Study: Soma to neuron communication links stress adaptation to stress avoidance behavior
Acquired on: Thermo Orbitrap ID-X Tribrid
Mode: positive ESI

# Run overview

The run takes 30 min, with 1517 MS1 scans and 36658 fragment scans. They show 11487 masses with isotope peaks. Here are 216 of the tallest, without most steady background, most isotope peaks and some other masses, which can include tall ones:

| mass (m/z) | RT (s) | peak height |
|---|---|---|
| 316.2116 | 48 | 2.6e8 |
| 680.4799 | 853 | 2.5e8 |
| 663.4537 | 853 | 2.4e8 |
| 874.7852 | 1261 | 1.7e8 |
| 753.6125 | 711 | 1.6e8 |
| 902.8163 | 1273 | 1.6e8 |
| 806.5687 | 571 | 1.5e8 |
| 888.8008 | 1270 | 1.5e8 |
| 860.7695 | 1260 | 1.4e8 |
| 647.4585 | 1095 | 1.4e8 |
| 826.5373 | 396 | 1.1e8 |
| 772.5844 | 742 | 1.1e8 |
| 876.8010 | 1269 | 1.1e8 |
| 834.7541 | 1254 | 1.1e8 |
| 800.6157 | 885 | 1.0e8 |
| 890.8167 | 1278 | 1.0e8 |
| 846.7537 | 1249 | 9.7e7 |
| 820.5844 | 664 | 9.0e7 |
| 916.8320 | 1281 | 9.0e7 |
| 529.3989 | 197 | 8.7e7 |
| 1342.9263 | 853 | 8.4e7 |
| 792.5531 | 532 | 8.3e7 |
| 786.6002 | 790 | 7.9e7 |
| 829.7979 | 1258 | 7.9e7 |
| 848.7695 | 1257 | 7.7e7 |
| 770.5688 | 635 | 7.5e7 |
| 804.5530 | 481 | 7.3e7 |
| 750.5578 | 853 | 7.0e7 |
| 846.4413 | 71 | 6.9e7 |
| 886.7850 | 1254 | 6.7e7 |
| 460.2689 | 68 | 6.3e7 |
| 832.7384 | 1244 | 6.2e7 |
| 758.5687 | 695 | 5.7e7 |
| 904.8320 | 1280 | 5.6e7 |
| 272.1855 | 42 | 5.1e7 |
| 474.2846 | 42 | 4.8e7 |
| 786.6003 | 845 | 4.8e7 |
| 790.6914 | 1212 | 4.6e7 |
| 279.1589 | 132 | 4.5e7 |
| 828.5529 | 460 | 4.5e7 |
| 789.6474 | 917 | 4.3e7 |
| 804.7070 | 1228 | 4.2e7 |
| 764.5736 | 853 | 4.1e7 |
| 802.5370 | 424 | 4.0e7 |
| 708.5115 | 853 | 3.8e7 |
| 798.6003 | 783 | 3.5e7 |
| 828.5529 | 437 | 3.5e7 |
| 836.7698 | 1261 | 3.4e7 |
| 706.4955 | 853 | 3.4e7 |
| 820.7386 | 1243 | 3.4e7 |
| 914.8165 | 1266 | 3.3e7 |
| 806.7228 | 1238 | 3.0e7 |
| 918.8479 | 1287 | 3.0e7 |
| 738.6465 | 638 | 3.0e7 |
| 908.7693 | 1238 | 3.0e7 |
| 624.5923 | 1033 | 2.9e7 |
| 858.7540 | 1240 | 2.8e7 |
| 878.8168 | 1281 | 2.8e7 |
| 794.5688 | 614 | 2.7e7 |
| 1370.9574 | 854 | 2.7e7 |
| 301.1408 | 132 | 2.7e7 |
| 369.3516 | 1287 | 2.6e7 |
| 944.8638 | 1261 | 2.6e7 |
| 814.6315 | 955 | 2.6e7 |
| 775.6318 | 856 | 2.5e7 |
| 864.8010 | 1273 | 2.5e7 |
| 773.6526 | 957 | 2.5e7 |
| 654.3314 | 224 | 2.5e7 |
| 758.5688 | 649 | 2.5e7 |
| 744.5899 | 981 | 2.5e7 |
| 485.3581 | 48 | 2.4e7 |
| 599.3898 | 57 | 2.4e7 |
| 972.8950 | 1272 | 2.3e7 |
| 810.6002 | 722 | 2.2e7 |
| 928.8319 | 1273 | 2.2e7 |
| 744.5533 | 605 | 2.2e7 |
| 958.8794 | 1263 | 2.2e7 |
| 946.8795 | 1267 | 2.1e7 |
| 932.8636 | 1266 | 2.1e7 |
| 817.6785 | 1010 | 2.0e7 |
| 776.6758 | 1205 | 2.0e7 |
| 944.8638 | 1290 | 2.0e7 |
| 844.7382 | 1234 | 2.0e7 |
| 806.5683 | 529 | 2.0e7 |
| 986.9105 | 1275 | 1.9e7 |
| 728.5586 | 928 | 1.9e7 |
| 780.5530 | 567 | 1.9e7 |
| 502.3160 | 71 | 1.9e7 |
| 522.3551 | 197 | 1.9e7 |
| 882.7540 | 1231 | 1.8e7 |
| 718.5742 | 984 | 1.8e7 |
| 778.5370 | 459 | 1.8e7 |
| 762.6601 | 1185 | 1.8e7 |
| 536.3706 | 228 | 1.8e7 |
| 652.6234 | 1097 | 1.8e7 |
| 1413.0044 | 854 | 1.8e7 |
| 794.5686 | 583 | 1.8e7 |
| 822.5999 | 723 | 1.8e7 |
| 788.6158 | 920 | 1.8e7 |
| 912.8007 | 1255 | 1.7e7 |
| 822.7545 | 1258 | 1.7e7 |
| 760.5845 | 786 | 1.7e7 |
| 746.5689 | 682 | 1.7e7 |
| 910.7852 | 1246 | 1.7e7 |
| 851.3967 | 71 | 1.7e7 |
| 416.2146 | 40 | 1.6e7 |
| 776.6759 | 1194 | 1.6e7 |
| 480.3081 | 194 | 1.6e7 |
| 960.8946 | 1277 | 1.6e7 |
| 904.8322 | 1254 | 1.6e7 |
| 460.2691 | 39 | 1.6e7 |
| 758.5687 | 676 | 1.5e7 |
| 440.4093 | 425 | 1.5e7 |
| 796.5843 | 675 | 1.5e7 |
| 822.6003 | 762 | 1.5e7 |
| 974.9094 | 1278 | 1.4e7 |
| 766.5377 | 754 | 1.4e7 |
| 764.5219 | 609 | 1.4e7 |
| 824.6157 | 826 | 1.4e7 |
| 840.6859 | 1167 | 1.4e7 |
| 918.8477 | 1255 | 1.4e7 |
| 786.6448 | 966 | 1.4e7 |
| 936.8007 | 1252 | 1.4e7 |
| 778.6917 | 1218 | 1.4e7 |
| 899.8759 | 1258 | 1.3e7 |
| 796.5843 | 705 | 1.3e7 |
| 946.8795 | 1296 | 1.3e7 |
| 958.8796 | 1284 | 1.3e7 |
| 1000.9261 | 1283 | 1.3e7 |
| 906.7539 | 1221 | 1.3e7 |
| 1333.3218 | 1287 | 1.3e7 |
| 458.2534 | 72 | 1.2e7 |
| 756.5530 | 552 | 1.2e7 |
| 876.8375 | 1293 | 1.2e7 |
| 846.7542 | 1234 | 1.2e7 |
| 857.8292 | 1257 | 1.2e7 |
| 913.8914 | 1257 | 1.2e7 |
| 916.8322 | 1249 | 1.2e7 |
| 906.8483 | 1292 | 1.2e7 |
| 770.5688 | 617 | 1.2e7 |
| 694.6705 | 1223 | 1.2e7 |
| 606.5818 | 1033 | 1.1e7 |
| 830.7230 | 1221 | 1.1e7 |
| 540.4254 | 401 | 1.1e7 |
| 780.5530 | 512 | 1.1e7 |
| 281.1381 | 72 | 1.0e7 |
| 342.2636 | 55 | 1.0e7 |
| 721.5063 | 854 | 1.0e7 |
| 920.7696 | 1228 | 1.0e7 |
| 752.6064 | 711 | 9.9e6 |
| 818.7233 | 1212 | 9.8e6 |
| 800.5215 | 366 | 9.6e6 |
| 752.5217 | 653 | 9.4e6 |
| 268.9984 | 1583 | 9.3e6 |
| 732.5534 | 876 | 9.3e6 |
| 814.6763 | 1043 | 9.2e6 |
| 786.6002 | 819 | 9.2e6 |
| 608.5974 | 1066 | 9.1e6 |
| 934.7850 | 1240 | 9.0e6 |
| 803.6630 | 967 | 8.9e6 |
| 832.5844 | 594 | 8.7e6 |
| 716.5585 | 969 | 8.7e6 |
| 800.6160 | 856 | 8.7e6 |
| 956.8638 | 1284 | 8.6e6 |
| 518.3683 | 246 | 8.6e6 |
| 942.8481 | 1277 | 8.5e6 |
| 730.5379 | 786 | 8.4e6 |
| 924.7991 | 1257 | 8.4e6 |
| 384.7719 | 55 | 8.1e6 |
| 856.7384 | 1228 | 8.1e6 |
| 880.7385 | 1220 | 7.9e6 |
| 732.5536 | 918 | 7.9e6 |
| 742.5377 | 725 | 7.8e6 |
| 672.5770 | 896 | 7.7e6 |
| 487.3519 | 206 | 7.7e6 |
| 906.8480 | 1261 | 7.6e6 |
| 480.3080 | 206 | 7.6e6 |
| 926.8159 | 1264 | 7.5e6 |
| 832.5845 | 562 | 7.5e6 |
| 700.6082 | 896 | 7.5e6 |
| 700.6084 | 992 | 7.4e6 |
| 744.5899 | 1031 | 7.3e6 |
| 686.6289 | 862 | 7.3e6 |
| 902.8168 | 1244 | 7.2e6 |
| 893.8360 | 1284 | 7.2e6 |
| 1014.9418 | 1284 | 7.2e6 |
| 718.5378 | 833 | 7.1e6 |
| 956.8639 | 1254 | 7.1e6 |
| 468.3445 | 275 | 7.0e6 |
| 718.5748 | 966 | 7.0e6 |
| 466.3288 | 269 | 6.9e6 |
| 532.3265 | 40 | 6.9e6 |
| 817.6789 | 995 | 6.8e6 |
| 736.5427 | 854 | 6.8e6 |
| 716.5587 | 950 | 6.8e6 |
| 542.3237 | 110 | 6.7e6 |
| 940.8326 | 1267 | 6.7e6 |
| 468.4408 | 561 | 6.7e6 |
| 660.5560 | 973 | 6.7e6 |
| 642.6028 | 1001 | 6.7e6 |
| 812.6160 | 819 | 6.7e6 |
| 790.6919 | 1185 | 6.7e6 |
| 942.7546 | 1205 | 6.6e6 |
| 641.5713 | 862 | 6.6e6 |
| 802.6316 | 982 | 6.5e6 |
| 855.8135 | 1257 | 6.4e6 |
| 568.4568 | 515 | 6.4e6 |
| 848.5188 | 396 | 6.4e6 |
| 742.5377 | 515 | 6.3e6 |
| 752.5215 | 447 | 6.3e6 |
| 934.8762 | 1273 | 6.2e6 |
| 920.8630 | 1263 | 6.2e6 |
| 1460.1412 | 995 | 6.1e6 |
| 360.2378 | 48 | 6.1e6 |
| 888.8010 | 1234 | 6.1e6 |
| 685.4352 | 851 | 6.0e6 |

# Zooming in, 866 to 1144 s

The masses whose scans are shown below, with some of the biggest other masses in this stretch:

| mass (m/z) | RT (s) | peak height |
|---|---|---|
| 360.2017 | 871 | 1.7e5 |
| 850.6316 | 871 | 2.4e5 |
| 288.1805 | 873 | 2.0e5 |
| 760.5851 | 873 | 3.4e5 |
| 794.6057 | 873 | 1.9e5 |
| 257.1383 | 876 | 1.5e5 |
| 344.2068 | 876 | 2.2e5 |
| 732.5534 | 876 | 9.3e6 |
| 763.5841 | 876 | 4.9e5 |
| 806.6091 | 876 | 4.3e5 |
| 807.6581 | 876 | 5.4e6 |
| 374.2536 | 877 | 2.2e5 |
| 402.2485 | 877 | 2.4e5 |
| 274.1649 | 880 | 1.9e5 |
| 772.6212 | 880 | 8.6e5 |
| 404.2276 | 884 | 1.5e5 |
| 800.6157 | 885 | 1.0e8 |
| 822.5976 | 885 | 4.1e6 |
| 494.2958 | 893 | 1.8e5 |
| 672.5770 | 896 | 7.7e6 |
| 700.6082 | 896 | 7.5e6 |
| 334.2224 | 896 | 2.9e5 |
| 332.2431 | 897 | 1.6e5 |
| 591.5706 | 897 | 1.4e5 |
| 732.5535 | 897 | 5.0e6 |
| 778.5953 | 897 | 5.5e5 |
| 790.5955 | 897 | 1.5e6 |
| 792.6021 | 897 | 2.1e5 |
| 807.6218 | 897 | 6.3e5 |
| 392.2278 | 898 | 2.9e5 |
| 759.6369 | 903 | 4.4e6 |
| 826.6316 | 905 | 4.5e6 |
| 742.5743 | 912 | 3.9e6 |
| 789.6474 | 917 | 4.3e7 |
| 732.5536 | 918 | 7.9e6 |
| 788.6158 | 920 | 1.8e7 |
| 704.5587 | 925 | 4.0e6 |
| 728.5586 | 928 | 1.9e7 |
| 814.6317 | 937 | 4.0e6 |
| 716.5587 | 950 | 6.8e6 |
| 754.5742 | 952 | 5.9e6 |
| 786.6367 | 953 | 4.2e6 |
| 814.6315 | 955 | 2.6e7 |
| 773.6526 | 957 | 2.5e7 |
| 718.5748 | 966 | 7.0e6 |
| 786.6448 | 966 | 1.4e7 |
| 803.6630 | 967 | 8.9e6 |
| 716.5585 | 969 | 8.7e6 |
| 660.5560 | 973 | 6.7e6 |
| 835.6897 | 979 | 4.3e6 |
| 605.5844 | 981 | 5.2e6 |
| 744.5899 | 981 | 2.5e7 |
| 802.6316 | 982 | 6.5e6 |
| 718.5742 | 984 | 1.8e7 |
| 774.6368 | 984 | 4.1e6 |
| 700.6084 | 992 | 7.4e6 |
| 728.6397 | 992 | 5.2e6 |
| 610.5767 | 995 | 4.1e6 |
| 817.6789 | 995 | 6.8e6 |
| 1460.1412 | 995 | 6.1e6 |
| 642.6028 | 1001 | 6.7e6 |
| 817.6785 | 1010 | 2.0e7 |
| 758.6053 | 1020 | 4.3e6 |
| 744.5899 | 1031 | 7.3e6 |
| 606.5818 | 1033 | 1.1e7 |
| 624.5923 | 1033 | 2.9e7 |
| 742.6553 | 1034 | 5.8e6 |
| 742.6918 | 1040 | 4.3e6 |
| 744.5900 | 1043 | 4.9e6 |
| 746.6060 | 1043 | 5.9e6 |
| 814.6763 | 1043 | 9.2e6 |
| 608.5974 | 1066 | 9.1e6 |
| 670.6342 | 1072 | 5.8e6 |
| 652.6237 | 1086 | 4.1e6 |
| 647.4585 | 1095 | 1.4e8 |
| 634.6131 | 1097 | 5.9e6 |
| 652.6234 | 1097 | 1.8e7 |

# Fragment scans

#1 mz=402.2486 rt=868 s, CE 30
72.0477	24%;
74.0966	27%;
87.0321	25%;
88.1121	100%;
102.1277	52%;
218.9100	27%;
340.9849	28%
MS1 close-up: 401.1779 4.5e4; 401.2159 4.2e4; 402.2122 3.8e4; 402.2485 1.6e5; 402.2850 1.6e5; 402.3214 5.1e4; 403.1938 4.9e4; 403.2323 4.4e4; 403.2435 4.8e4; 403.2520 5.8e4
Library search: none. Formula candidates: C20H36NO7+, score 0.55. Low-mass fragments fit 102.1277 C6H16N+, 88.1121 C5H14N+, 74.0966 C4H12N+. The spectrum may be mixed.

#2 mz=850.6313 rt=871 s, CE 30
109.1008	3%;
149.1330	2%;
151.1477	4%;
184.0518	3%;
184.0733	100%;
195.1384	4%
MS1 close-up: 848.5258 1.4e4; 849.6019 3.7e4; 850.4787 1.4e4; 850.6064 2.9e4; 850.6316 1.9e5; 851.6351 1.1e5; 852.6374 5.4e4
Composition C49H89NO8P+; not identified further. (p = 0.99). Likely class: Glycerophospholipids.
Fragment ions: 184.0733: C5H15NO4P+

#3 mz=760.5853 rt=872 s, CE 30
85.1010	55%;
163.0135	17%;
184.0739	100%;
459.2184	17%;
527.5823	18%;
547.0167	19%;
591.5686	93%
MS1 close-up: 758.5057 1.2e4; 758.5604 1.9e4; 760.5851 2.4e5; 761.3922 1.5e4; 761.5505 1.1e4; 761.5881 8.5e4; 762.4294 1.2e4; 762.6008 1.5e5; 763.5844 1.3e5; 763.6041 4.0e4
phosphatidylcholine; PC 34:1; C42H82NO8P; [M+H]+.
Fragment ions: 591.5686: C39H75O3+; 184.0739: C5H15NO4P+; 85.1010: C6H13+

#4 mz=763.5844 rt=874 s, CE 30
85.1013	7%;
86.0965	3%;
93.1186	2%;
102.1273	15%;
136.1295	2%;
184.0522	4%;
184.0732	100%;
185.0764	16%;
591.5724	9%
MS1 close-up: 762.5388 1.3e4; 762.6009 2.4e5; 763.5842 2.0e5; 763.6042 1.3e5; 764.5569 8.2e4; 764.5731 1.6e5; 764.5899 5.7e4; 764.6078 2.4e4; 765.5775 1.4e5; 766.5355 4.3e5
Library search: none. No confident formula. Low-mass fragments fit 102.1273 C6H16N+, 85.1013 C6H13+.

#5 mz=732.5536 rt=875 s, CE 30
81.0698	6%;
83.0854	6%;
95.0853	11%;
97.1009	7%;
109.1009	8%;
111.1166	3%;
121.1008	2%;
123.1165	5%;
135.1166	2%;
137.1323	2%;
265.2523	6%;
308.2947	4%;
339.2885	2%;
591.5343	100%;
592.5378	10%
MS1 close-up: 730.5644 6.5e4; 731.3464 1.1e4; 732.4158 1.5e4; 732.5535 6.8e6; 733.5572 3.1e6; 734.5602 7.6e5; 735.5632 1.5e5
Fragments are those of a phosphatidylethanolamine. Mass fits PE 35:1, C40H78NO8P, as [M+H]+. Sum composition; the individual chains are not resolved.
Fragment ions: 591.5343: C38H71O4+; 265.2523: C18H33O+; 123.1165: C9H15+; 109.1009: C8H13+; 97.1009: C7H13+; 95.0853: C7H11+; 83.0854: C6H11+; 81.0698: C6H9+

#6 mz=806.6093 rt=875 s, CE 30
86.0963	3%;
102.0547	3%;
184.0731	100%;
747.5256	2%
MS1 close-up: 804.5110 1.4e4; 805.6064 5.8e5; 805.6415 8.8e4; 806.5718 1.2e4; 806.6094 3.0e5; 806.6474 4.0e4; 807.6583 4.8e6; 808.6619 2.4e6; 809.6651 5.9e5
Ion C47H85NO7P+, likely [M+H]+ of C47H84NO7P; structure open. (p = 0.97). Likely class: Glycerophospholipids.
Fragment ions: 184.0731: C5H15NO4P+

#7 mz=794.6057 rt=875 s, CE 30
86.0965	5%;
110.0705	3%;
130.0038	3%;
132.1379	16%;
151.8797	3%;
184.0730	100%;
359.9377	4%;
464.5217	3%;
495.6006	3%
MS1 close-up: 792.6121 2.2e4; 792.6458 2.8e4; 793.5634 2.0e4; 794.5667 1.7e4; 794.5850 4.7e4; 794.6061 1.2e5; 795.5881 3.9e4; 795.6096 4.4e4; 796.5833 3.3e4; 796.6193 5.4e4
Lipid: PC O-38:5 (C46H84NO7P, [M+H]+). Only the total of carbons and double bonds is known.
Fragment ions: 184.0730: C5H15NO4P+; 132.1379: C7H18NO+; 86.0965: C5H12N+

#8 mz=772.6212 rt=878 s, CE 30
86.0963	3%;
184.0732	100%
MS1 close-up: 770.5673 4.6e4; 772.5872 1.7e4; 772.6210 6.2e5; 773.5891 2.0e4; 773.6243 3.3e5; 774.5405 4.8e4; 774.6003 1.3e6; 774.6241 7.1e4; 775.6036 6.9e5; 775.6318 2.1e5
Ion C44H87NO7P+, likely [M+H]+ of C44H86NO7P; structure open. (p = 0.90).
Fragment ions: 184.0732: C5H15NO4P+

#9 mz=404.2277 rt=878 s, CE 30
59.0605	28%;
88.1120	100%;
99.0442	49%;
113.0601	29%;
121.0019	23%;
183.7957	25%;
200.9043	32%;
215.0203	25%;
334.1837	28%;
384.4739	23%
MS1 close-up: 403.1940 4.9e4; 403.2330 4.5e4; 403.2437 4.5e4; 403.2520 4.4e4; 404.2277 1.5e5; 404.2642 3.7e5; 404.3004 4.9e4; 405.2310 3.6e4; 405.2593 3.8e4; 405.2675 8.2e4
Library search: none. No confident formula. Low-mass fragments fit 99.0442 C5H7O2+, 88.1120 C5H14N+, 59.0605 C2H7N2+. The spectrum may be mixed.

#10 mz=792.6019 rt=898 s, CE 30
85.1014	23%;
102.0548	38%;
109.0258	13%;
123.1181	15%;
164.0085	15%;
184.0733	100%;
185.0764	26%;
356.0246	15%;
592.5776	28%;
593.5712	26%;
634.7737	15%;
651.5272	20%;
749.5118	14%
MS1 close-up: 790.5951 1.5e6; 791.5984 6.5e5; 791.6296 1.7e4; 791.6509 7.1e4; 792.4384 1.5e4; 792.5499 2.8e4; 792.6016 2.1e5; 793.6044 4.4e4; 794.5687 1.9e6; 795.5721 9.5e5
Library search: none. No confident formula. Low-mass fragments fit 102.0548 C4H8NO2+, 85.1014 C6H13+.

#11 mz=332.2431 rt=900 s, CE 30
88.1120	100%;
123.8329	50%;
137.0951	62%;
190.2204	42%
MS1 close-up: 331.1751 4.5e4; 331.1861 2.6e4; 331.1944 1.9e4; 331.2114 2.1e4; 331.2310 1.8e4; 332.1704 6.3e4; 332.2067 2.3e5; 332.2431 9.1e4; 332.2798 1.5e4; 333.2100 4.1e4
Ion formula probably C17H34NO5+. (p = 0.89) The spectrum may be mixed.
Fragment ions: 137.0951: C9H13O+; 88.1120: C5H14N+

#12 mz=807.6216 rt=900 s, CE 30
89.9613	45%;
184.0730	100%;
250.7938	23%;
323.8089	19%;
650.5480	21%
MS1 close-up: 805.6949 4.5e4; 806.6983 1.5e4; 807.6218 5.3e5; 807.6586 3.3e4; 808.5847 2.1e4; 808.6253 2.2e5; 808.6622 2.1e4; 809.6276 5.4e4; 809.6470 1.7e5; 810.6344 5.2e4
Likely the lipid PS O-37:1 (C43H84NO9P, [M+NH4]+). (p = 0.71).
Fragment ions: 650.5480: C36H77NO6P+; 184.0730: C5H15NO4P+

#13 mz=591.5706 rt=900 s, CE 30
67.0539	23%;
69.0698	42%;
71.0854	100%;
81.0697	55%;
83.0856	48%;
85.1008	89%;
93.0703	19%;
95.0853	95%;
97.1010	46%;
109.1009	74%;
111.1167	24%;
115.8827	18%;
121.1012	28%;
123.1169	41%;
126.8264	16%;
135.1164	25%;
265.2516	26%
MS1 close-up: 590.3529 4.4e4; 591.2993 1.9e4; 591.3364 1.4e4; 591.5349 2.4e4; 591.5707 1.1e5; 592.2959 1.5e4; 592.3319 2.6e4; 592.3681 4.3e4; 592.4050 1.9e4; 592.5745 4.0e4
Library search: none. Formula candidates: C39H75O3+, score 0.95. Under C39H75O3+: fragment formulas: 265.2516 C18H33O+, 135.1164 C10H15+, 123.1169 C9H15+, 121.1012 C9H13+, 111.1167 C8H15+, 109.1009 C8H13+, 97.1010 C7H13+, 95.0853 C7H11+, 93.0703 C7H9+, 85.1008 C6H13+, 83.0856 C6H11+, 81.0697 C6H9+, 71.0854 C5H11+, 69.0698 C5H9+, 67.0539 C5H7+. The spectrum may be mixed.

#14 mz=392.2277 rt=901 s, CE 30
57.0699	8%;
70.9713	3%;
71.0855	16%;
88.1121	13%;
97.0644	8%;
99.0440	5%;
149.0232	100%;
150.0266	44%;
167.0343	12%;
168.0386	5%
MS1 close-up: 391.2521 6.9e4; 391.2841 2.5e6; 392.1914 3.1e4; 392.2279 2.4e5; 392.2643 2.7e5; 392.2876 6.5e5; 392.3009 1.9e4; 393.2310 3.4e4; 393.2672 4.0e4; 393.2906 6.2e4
Ion formula probably C18H34NO8+. This spectrum alone may not be enough to confirm it. (p = 0.73) The spectrum may be mixed.
Fragment ions: 167.0343: C8H7O4+; 149.0232: C8H5O3+; 99.0440: C5H7O2+; 97.0644: C6H9O+; 71.0855: C5H11+; 57.0699: C4H9+

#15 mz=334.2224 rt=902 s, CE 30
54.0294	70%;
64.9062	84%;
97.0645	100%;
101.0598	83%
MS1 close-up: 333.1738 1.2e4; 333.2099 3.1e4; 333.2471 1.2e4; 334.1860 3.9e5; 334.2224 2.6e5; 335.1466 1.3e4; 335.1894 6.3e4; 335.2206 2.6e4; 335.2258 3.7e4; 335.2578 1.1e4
Ion formula probably C16H32NO6+. A better scan would help confirm this. (p = 0.88) The spectrum may be mixed.
Fragment ions: 101.0598: C5H9O2+; 97.0645: C6H9O+

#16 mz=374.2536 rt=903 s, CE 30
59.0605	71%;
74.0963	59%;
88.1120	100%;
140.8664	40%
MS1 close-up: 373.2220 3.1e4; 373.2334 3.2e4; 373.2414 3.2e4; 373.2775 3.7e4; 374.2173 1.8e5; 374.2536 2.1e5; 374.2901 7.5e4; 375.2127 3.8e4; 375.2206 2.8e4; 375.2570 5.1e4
Ion formula probably C19H36NO6+. A better scan would help confirm this. (p = 0.86) The spectrum may be mixed.
Fragment ions: 88.1120: C5H14N+; 74.0963: C4H12N+

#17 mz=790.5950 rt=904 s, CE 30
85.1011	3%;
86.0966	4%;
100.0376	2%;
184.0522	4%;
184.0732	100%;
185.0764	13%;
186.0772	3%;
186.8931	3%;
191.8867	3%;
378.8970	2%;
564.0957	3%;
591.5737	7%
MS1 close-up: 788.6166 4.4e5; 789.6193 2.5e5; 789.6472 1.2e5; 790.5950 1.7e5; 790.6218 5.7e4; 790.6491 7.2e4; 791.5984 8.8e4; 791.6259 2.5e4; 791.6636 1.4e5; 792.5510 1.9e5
Comes out with scan 12, and together they fit one molecule, C43H84NO9P, as [M+NH4]+ there and [M+H]+ here. The ion is then C43H85NO9P+.
Fragment ions: 184.0732: C5H15NO4P+

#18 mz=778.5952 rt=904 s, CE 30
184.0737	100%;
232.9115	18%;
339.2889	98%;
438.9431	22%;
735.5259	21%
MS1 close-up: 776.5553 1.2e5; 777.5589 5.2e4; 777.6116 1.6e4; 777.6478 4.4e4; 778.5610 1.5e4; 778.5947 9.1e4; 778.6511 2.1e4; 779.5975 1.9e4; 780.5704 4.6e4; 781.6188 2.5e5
Ion formula probably C42H85NO9P+. (p = 0.72).
Fragment ions: 339.2889: C21H39O3+; 184.0737: C5H15NO4P+

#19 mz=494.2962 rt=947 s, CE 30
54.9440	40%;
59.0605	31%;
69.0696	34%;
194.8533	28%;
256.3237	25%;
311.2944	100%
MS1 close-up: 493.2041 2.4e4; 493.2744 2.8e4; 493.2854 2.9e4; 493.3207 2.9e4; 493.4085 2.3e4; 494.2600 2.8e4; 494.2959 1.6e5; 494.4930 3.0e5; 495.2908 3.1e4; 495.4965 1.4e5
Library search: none. No confident formula. Low-mass fragments fit 69.0696 C5H9+, 59.0605 C2H7N2+. The spectrum may be mixed.

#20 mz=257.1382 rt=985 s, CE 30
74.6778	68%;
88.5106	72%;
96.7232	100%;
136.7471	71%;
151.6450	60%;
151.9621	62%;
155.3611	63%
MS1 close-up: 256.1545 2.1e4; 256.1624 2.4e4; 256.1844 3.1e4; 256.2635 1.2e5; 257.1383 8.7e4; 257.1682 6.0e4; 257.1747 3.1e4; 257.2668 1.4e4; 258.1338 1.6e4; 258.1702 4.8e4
Ion formula probably C13H21O5+. Another ion of the same compound would help confirm this. Some main peaks are unassigned, so the spectrum may be mixed. The spectrum may be mixed.

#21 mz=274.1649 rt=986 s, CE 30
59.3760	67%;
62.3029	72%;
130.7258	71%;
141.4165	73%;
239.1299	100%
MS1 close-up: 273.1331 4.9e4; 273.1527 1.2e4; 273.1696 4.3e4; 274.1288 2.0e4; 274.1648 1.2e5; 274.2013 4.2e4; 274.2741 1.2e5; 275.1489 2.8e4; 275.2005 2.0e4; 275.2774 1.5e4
Composition C13H24NO5+; not identified further. A better scan would help confirm this. The spectrum may be mixed.

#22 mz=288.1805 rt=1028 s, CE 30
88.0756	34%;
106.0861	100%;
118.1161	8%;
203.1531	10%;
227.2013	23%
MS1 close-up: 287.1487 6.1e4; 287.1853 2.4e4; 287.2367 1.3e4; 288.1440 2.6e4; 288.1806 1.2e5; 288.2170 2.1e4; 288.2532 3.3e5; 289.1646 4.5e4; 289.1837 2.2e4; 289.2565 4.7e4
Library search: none. Formula candidates: C14H26NO5+, score 0.54. Under C14H26NO5+: peaks explained: 106.0861 C4H12NO2+, 88.0756 C4H10NO+. The spectrum may be mixed.

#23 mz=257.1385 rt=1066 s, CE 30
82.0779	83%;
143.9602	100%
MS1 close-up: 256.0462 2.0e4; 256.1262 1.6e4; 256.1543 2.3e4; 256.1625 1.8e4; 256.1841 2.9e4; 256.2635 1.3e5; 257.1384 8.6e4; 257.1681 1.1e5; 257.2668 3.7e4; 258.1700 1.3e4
Ion formula probably C13H21O5+. Another ion of the same compound would help confirm this. The spectrum may be mixed.

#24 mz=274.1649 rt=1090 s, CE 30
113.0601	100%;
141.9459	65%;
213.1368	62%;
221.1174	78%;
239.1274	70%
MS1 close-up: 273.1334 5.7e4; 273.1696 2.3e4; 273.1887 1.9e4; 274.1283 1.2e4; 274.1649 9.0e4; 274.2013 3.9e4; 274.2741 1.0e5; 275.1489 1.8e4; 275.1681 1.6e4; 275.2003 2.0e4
Ion C13H24NO5+, likely [M+NH4]+ of C13H20O5; structure open. A better scan would help confirm this. (p = 0.91) The spectrum may be mixed.
Fragment ions: 239.1274: C13H19O4+ (H2O + NH3 lost); 221.1174: C13H17O3+ (2 H2O + NH3 lost); 113.0601: C6H9O2+

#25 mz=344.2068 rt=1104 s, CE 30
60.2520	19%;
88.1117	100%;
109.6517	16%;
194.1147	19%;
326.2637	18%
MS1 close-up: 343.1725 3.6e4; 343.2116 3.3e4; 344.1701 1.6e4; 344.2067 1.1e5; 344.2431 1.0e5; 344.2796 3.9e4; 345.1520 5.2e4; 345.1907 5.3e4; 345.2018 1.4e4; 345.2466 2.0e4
Ion formula probably C17H30NO6+. Another ion of the same compound would help confirm this. (p = 0.83) The spectrum may be mixed.
Fragment ions: 88.1117: C5H14N+

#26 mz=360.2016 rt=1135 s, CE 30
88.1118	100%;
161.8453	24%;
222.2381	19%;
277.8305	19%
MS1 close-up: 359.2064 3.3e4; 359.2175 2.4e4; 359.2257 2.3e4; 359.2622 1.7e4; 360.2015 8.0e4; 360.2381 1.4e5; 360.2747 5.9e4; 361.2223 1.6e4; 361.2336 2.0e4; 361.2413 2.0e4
Composition C17H30NO7+; not identified further. Another ion of the same compound would help confirm this. (p = 0.92).
Fragment ions: 88.1118: C5H14N+

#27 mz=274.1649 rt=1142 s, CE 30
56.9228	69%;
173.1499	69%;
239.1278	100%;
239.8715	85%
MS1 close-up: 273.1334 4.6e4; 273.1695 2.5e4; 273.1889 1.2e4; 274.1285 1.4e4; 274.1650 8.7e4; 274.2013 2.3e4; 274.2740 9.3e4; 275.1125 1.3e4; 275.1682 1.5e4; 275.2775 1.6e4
Ion formula probably C13H24NO5+. A better scan would help confirm this. The spectrum may be mixed.

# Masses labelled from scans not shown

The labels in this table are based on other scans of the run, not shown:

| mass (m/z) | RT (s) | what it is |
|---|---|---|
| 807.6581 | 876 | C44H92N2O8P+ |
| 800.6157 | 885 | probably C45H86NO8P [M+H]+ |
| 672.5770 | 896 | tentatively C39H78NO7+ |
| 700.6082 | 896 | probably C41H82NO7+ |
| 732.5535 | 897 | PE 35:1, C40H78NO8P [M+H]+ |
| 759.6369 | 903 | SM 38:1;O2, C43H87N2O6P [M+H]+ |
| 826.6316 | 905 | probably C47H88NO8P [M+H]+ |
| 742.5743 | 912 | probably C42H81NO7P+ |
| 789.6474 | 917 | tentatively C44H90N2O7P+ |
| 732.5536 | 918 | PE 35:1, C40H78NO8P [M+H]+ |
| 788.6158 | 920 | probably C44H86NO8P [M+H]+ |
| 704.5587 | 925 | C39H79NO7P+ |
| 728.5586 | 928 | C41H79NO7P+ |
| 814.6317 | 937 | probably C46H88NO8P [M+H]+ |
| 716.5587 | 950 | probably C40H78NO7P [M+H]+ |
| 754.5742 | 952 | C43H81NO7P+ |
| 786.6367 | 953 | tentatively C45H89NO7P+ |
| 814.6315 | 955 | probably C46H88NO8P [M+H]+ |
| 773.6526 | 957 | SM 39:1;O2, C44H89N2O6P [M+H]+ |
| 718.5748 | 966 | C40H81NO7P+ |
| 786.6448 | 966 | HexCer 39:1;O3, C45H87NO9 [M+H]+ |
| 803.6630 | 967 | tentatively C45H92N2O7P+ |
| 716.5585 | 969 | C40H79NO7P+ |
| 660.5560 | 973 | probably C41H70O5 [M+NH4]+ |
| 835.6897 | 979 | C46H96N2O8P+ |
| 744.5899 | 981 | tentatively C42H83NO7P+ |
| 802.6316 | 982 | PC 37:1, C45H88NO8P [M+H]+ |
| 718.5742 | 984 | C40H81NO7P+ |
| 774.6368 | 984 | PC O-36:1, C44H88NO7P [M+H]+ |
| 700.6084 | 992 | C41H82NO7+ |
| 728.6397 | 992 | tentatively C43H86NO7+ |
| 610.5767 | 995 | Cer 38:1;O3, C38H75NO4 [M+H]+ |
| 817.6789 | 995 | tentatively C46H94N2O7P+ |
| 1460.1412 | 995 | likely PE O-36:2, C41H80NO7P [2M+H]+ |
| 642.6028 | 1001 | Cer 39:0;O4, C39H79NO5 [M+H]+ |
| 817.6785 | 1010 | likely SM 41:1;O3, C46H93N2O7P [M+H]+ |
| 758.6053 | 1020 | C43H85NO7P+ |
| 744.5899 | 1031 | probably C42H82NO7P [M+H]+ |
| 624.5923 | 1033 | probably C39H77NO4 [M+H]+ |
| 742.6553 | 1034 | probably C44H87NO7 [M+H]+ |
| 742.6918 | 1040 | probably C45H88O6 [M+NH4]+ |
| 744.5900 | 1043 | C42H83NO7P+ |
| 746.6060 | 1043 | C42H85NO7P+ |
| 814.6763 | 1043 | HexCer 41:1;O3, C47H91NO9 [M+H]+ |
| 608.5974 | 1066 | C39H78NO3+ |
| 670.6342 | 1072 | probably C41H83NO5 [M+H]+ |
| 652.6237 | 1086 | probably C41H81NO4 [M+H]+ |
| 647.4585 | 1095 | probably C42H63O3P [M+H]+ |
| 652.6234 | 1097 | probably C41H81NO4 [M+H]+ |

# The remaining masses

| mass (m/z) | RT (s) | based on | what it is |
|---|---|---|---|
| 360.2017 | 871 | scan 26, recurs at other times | probably C17H30NO7+ (perhaps background, or a peak's tail) |
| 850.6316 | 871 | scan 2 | C49H89NO8P+ |
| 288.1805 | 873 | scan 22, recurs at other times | unknown (perhaps background, or a peak's tail) |
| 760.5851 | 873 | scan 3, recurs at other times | PC 34:1, C42H82NO8P [M+H]+ (perhaps background, or a peak's tail) |
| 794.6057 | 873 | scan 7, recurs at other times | PC O-38:5, C46H84NO7P [M+H]+ (perhaps background, or a peak's tail) |
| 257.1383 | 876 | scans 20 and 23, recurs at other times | tentatively C13H21O5+ (the spectrum may be mixed) (perhaps background, or a peak's tail) |
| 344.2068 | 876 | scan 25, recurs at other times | tentatively C17H30NO6+ (the spectrum may be mixed) (perhaps background, or a peak's tail) |
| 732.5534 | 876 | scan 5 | PE 35:1, C40H78NO8P [M+H]+ |
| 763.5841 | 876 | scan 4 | unknown |
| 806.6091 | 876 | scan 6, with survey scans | probably an isotope peak of 805.6062, and not the ion that its scan alone suggests |
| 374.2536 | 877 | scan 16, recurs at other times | tentatively C19H36NO6+ (the spectrum may be mixed) (perhaps background, or a peak's tail) |
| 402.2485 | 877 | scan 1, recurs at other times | unknown (perhaps background, or a peak's tail) |
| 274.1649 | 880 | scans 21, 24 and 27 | probably C13H20O5 [M+NH4]+ (the spectrum may be mixed) |
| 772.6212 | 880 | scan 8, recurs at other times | probably C44H86NO7P [M+H]+ (perhaps background, or a peak's tail) |
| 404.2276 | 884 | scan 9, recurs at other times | unknown (perhaps background, or a peak's tail) |
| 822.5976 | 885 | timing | probably [M+Na]+ of the molecule that gives 800.6157 (C45H86NO8P) |
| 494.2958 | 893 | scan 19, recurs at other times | unknown (perhaps background, or a peak's tail) |
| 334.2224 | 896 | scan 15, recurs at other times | tentatively C16H32NO6+ (the spectrum may be mixed) (perhaps background, or a peak's tail) |
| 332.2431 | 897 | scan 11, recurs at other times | tentatively C17H34NO5+ (the spectrum may be mixed) (perhaps background, or a peak's tail) |
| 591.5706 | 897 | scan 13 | unknown |
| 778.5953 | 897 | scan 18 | tentatively C42H85NO9P+ |
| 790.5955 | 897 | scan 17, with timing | probably [M+H]+ of the molecule that gives 807.6218 (likely PS O-37:1) |
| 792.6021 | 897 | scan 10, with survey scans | probably an isotope peak of 790.5955 |
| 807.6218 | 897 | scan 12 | likely PS O-37:1, C43H84NO9P [M+NH4]+ |
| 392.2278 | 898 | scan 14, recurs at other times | tentatively C18H34NO8+ (the spectrum may be mixed) (perhaps background, or a peak's tail) |
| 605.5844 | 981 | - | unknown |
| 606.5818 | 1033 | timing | probably [M+H-H2O]+ of the molecule that gives 624.5923 (C39H77NO4) |
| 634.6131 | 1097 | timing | probably [M+H-H2O]+ of the molecule that gives 652.6234 (C41H81NO4) |

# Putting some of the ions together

- At 885 s, 2 masses probably come from one molecule, C45H86NO8P: 800.6157 [M+H]+ and 822.5976 [M+Na]+.
- At 897 s, 2 masses probably come from one molecule, likely PS O-37:1 (C43H84NO9P): 807.6218 [M+NH4]+ and 790.5955 [M+H]+.
- At 1033 s, 2 masses probably come from one molecule, C39H77NO4: 624.5923 [M+H]+ and 606.5818 [M+H-H2O]+.
- At 1097 s, 2 masses probably come from one molecule, C41H81NO4: 652.6234 [M+H]+ and 634.6131 [M+H-H2O]+.